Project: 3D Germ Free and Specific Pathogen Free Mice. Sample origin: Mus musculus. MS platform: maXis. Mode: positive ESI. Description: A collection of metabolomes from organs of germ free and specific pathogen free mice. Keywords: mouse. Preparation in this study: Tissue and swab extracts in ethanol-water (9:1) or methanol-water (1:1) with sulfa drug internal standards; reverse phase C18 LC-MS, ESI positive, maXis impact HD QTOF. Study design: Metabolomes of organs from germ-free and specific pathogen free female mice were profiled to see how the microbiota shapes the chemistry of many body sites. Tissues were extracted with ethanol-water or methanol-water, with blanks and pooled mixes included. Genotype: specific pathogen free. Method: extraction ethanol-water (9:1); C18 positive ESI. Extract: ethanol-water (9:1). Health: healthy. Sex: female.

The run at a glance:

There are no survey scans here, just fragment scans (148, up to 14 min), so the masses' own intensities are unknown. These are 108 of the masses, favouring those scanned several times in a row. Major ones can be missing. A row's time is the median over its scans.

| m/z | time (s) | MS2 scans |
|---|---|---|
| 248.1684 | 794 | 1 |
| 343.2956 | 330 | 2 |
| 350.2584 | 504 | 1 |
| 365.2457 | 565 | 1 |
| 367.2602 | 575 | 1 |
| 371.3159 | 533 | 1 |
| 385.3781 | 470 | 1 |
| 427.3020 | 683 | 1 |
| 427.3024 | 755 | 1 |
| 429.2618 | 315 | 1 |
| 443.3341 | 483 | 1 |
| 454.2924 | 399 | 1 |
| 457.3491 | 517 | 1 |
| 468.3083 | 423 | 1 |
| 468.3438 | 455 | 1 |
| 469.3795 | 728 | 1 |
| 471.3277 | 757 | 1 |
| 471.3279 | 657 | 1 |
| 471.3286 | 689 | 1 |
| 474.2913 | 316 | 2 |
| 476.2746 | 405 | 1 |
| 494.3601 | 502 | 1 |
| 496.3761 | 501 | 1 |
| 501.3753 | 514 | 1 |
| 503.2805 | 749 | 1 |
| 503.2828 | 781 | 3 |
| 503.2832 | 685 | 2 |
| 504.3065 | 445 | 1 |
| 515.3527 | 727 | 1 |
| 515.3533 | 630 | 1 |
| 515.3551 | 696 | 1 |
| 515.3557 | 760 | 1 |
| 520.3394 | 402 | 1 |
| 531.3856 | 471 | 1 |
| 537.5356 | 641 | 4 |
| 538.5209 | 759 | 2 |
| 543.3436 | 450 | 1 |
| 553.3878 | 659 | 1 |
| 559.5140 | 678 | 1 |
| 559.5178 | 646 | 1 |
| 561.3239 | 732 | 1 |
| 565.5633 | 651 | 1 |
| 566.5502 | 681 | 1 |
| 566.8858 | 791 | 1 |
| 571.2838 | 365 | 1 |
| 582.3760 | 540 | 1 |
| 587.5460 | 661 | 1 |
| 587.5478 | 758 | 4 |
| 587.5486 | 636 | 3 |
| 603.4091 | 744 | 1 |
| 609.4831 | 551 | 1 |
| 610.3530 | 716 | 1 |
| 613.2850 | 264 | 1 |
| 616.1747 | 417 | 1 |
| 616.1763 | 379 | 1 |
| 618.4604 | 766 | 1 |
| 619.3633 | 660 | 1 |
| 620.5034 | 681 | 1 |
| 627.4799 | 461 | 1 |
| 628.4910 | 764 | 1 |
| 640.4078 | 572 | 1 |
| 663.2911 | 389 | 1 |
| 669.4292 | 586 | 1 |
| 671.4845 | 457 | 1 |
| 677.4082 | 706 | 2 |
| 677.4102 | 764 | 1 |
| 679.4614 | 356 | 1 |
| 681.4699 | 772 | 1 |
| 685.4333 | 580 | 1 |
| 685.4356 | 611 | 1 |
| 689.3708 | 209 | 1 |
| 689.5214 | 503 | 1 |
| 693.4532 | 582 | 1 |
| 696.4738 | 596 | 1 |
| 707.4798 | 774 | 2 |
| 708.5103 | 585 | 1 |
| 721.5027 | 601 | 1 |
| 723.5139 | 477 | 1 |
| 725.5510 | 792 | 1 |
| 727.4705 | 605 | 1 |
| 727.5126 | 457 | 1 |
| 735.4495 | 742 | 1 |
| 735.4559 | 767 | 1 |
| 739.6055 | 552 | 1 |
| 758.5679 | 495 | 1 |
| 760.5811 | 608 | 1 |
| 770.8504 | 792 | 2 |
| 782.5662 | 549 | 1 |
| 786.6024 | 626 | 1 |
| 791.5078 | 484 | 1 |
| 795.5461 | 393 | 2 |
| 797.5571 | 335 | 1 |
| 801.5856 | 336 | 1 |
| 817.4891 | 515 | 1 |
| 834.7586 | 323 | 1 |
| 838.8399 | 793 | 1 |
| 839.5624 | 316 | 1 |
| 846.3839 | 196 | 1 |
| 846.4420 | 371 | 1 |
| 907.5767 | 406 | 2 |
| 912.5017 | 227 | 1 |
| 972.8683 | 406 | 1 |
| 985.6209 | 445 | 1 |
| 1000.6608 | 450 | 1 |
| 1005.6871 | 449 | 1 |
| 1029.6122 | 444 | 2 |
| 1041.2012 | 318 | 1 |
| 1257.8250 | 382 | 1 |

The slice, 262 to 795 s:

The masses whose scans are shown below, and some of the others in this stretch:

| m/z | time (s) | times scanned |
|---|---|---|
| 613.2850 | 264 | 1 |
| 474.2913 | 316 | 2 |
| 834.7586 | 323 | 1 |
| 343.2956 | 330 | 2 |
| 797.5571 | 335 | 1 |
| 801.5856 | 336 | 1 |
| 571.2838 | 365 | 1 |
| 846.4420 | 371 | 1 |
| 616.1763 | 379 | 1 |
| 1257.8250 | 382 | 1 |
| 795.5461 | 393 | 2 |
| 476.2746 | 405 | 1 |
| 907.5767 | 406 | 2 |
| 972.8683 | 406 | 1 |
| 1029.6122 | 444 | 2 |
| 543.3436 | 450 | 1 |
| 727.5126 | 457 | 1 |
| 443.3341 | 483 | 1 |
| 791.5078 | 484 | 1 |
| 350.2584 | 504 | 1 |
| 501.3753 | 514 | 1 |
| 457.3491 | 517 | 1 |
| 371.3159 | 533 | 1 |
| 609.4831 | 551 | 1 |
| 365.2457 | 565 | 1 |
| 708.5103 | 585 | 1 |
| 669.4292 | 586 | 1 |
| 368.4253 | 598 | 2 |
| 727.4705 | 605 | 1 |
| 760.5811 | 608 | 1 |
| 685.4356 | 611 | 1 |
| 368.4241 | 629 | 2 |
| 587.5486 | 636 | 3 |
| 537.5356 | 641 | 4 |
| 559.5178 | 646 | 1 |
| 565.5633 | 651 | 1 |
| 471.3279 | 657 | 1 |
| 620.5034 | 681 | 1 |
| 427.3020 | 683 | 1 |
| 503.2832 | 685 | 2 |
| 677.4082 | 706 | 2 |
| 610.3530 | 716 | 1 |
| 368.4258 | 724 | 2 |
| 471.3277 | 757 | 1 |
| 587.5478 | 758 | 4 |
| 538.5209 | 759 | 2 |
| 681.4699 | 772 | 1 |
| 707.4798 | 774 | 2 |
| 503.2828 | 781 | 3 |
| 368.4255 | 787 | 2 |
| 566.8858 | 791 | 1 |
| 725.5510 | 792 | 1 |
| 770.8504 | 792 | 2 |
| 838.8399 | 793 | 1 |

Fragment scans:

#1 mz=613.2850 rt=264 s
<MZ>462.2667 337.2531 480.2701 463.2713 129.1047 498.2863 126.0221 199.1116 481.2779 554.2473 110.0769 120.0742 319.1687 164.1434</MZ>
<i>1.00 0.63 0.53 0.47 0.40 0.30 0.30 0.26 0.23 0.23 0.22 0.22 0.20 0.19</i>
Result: Tentative composition C26H49N2O10S2+. This scan alone may not settle the call. (p = 0.67).
Ranked candidates for C26H45NO10S2 [M+NH4]+:
3-Sulfocholyltaurine, CC(CCC(=O)NCCS(=O)(=O)O)C1CCC2C3C(O)CC4CC(OS(=O)(=O)O)CCC4(C)C3CC(O)C12C 0.13
CC(CCC(=O)NCCS(=O)(=O)O)C1CCC2C3C(OS(=O)(=O)O)CC4CC(O)CCC4(C)C3CC(O)C12C 0.05
not listed 0.82
Annotated peaks:
126.0221 C2H8NO3S+
164.1434 C11H18N+
199.1116 C14H15O+
554.2473 C24H44NO9S2+ loss of C2H5NO

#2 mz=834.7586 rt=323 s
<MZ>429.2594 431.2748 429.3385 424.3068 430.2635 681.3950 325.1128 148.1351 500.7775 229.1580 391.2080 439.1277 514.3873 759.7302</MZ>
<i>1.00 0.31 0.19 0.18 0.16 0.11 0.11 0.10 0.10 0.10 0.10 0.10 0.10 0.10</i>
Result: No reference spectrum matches. No formula scored well. Neutral losses: C2H5NO2 to 759.7302.

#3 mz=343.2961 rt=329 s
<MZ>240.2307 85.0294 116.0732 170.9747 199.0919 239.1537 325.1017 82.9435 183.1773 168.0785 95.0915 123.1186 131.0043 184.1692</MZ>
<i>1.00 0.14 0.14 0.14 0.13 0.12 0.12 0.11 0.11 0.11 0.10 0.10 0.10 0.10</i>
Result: Tentative composition C19H39N2O3+. (p = 0.88). Likely class: Carboxylic acids and derivatives.
Annotated peaks:
85.0294 C4H5O2+
168.0785 C9H12O3+•
184.1692 C11H22NO+
240.2307 C15H30NO+

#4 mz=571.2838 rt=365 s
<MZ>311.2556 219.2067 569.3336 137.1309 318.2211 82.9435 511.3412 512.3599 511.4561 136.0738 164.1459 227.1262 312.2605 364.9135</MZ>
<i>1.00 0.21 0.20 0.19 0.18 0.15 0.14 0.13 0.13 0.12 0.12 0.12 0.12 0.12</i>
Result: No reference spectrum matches. No formula scored well.

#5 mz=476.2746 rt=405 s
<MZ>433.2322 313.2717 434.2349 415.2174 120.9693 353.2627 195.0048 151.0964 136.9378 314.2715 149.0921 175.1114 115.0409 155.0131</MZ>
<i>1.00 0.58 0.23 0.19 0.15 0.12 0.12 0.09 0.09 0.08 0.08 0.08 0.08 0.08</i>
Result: Probably LPE 16:0, C21H44NO7P, as [M+Na]+. (p = 0.74).
Annotated peaks:
120.9693 C2H2O4P+
151.0964 C6H15O4+
175.1114 C12H15O+
313.2717 C19H37O3+
433.2322 C19H39NaO7P+ loss of C2H5N

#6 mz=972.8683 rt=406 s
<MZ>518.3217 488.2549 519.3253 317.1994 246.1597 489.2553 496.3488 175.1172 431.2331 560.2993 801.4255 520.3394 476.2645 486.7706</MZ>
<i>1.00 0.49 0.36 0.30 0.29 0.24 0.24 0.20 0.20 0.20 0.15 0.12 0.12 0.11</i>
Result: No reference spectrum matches. No formula scored well.

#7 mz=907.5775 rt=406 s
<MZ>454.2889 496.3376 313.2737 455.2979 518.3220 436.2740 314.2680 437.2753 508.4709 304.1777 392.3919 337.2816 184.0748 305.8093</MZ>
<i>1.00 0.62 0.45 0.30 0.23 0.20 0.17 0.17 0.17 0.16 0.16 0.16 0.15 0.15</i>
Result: Appears at about the same time as scan 5, and the two masses fit one molecule, C21H44NO7P, as [M+Na]+ there and [2M+H]+ here. So this ion is probably C42H89N2O14P2+.
Annotated peaks:
184.0748 C12H10NO+
304.1777 C17H24N2O3+•
313.2737 C19H37O3+
314.2680 C18H36NO3+
496.3376 C24H51NO7P+
508.4709 C32H62NO3+

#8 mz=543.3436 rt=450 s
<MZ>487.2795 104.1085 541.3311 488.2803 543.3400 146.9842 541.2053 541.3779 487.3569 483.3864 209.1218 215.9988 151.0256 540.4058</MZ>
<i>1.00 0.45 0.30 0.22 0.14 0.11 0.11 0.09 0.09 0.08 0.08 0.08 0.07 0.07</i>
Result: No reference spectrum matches. No formula scored well. Neutral losses: C4H8 to 487.2795.

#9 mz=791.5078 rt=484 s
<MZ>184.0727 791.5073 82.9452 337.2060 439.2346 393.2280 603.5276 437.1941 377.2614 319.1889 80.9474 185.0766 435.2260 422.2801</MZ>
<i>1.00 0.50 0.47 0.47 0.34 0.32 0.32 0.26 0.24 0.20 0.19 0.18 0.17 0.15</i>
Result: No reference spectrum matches. No formula scored well.

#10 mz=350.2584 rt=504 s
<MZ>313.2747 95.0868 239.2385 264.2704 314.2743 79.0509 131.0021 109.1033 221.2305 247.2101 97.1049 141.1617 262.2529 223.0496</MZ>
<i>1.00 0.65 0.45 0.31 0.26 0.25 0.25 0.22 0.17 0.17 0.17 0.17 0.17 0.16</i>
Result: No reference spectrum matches. No formula scored well.

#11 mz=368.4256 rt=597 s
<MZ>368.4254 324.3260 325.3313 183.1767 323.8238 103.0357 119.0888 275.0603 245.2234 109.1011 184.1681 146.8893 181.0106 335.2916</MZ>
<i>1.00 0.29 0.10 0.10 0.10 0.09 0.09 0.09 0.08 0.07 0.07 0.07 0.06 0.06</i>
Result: Tentative composition C25H54N+. This scan alone may not settle the call.

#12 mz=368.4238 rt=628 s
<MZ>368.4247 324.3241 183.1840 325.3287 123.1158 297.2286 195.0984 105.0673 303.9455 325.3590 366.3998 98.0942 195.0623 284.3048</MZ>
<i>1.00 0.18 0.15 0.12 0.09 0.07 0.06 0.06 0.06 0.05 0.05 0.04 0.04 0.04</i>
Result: Tentative composition C25H54N+. This scan alone may not settle the call.

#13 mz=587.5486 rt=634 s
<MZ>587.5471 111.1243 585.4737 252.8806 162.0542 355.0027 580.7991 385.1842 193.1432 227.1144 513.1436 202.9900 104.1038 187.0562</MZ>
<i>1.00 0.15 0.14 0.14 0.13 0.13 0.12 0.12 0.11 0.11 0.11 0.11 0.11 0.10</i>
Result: Tentative composition C36H72N2NaO2+. This ion alone may not settle the call. Some main peaks are unassigned, so the spectrum may be mixed.

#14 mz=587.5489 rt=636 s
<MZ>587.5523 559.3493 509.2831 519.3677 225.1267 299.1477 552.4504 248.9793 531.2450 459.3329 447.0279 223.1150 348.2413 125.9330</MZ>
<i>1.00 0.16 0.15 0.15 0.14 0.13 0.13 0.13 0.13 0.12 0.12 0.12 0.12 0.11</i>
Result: Tentative composition C36H72N2NaO2+. This ion alone may not settle the call. Some main peaks are unassigned, so the spectrum may be mixed.

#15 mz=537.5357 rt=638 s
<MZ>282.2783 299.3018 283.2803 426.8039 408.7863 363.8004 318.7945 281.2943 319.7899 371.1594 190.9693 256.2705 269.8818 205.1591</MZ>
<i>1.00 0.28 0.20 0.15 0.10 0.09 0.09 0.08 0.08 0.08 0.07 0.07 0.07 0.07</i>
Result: Tentative composition C34H69N2O2+. (p = 0.80). Likely class: Fatty Acyls.
Ranked candidates for C34H68N2O2 [M+H]+:
N-[2-(hexadecanoylamino)ethyl]hexadecanamide, CCCCCCCCCCCCCCCC(=O)NCCNC(=O)CCCCCCCCCCCCCCC 0.22
2-hexyl-N-[2-(2-hexyldecanoylamino)ethyl]decanamide, CCCCCCCCC(CCCCCC)C(=O)NCCNC(=O)C(CCCCCC)CCCCCCCC 0.04
not listed 0.74
Annotated peaks:
205.1591 C14H21O+
281.2943 C18H37N2+
282.2783 C18H36NO+

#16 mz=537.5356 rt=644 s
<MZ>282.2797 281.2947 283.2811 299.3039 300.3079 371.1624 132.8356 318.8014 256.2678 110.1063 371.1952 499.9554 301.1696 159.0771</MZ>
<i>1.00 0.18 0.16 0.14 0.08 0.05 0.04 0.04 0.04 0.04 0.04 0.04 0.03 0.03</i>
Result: Tentative composition C34H69N2O2+. This scan alone may not settle the call. (p = 0.82).
Ranked candidates for C34H68N2O2 [M+H]+:
N-[2-(hexadecanoylamino)ethyl]hexadecanamide, CCCCCCCCCCCCCCCC(=O)NCCNC(=O)CCCCCCCCCCCCCCC 0.21
2-hexyl-N-[2-(2-hexyldecanoylamino)ethyl]decanamide, CCCCCCCCC(CCCCCC)C(=O)NCCNC(=O)C(CCCCCC)CCCCCCCC 0.04
not listed 0.75
Annotated peaks:
281.2947 C18H37N2+
282.2797 C18H36NO+
299.3039 C18H39N2O+

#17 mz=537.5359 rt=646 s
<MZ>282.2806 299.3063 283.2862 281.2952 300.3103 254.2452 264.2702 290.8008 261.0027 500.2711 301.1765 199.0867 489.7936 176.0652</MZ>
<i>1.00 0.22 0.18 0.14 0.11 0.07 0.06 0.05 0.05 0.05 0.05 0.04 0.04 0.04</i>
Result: [M+H]+ of C34H68N2O2; a weak lead is N-[2-(hexadecanoylamino)ethyl]hexadecanamide, CCCCCCCCCCCCCCCC(=O)NCCNC(=O)CCCCCCCCCCCCCCC or something close to it. (p = 0.61). Likely class: Fatty Acyls.
Annotated peaks:
264.2702 C18H34N+
281.2952 C18H37N2+
282.2806 C18H36NO+
299.3063 C18H39N2O+

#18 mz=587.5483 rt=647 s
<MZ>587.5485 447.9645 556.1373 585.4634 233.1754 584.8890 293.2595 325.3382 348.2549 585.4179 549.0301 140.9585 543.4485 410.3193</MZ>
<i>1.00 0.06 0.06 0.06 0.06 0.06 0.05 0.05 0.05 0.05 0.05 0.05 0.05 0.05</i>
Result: The ion is C36H72N2NaO2+. This ion alone may not settle the call.

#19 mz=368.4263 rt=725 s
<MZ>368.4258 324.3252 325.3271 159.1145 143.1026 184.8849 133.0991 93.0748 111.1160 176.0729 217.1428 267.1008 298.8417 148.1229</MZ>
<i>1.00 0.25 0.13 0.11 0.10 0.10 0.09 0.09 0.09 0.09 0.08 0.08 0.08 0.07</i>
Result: Tentative composition C25H54N+. This scan alone may not settle the call.

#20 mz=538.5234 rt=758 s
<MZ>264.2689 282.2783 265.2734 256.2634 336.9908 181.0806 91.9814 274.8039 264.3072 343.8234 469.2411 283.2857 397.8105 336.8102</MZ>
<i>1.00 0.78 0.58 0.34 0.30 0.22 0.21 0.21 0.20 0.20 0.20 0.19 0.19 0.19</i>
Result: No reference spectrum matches. No formula scored well.

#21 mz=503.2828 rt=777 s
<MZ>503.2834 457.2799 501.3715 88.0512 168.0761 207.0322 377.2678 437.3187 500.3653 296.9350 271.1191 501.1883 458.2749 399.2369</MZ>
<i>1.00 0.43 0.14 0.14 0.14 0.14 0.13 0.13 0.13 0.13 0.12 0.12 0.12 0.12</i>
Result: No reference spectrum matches. No formula scored well. Neutral losses: CH2O2 to 457.2799. Fragments with one fitting formula: 168.0761 C7H10N3O2+.

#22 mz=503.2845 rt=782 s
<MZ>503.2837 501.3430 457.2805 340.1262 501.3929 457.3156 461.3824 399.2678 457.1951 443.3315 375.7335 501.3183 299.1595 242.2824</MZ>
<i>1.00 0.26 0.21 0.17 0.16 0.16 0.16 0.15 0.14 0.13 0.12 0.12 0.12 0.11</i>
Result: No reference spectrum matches. No formula scored well. Neutral losses: CH2O2 to 457.2805.

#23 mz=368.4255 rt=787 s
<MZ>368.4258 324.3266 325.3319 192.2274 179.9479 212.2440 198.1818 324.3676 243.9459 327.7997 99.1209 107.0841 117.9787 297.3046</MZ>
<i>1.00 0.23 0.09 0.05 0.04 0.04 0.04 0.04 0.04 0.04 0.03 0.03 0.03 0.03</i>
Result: Tentative composition C25H54N+. This scan alone may not settle the call.

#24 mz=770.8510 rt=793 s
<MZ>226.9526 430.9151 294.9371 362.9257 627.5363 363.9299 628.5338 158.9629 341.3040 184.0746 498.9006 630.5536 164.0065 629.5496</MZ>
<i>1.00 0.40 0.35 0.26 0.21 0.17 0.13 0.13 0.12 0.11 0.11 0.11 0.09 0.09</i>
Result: Likely salt cluster ion. This scan alone may not settle the call. (p = 0.88)

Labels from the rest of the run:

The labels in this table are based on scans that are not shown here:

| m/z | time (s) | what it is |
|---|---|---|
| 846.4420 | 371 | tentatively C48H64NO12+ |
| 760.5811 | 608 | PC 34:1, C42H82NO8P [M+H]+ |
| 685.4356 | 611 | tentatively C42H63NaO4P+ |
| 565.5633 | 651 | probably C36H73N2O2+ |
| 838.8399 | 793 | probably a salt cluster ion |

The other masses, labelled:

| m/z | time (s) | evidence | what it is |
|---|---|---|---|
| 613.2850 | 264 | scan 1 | tentatively C26H49N2O10S2+ |
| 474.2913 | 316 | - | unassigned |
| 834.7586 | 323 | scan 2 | unassigned |
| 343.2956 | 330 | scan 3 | tentatively C19H39N2O3+ |
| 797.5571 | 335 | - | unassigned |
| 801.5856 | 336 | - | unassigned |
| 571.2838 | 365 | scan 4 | unassigned |
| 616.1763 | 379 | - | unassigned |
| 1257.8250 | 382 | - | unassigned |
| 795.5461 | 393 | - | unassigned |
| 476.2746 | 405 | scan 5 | likely LPE 16:0, C21H44NO7P [M+Na]+ |
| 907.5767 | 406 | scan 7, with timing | probably [2M+H]+ of the molecule that gives 476.2746 (likely LPE 16:0) |
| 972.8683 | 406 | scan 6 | unassigned |
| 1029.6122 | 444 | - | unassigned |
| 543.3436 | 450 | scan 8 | unassigned |
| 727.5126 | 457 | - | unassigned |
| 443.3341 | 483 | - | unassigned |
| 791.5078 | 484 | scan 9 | unassigned |
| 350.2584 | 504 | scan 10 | unassigned |
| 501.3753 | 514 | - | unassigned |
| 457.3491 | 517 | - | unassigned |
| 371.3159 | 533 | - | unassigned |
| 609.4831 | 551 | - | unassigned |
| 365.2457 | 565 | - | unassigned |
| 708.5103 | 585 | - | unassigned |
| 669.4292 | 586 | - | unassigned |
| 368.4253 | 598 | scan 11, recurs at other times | tentatively C25H54N+ (perhaps background, or a peak's tail) |
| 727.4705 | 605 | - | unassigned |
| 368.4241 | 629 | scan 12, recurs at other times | tentatively C25H54N+ (perhaps background, or a peak's tail) |
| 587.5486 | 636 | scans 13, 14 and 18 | tentatively C36H72N2NaO2+ (the spectrum may be mixed) |
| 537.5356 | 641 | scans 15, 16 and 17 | tentatively N-[2-(hexadecanoylamino)ethyl]hexadecanamide or an isomer, C34H68N2O2 [M+H]+, usually a lab contaminant |
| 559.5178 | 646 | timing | probably [M+Na]+ of the molecule that gives 537.5356 (tentatively N-[2-(hexadecanoylamino)ethyl]hexadecanamide or an isomer), usually a lab contaminant |
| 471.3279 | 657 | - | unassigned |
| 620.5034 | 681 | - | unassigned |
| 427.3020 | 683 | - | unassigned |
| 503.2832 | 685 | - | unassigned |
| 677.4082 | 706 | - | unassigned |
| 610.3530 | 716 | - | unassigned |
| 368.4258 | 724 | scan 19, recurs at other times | tentatively C25H54N+ (perhaps background, or a peak's tail) |
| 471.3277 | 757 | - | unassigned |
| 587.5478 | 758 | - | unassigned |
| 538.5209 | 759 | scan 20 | unassigned |
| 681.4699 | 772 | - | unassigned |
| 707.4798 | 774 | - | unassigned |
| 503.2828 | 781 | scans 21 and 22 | unassigned |
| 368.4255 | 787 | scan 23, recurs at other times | tentatively C25H54N+ (perhaps background, or a peak's tail) |
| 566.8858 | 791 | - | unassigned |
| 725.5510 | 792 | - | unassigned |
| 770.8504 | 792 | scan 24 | probably a salt cluster ion |

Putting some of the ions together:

- At 405 s, 2 masses probably come from one molecule, likely LPE 16:0 (C21H44NO7P): 476.2746 [M+Na]+ and 907.5767 [2M+H]+.
- At 641 s, 2 masses probably come from one molecule, tentatively N-[2-(hexadecanoylamino)ethyl]hexadecanamide or an isomer (C34H68N2O2), usually a lab contaminant: 537.5356 [M+H]+ and 559.5178 [M+Na]+.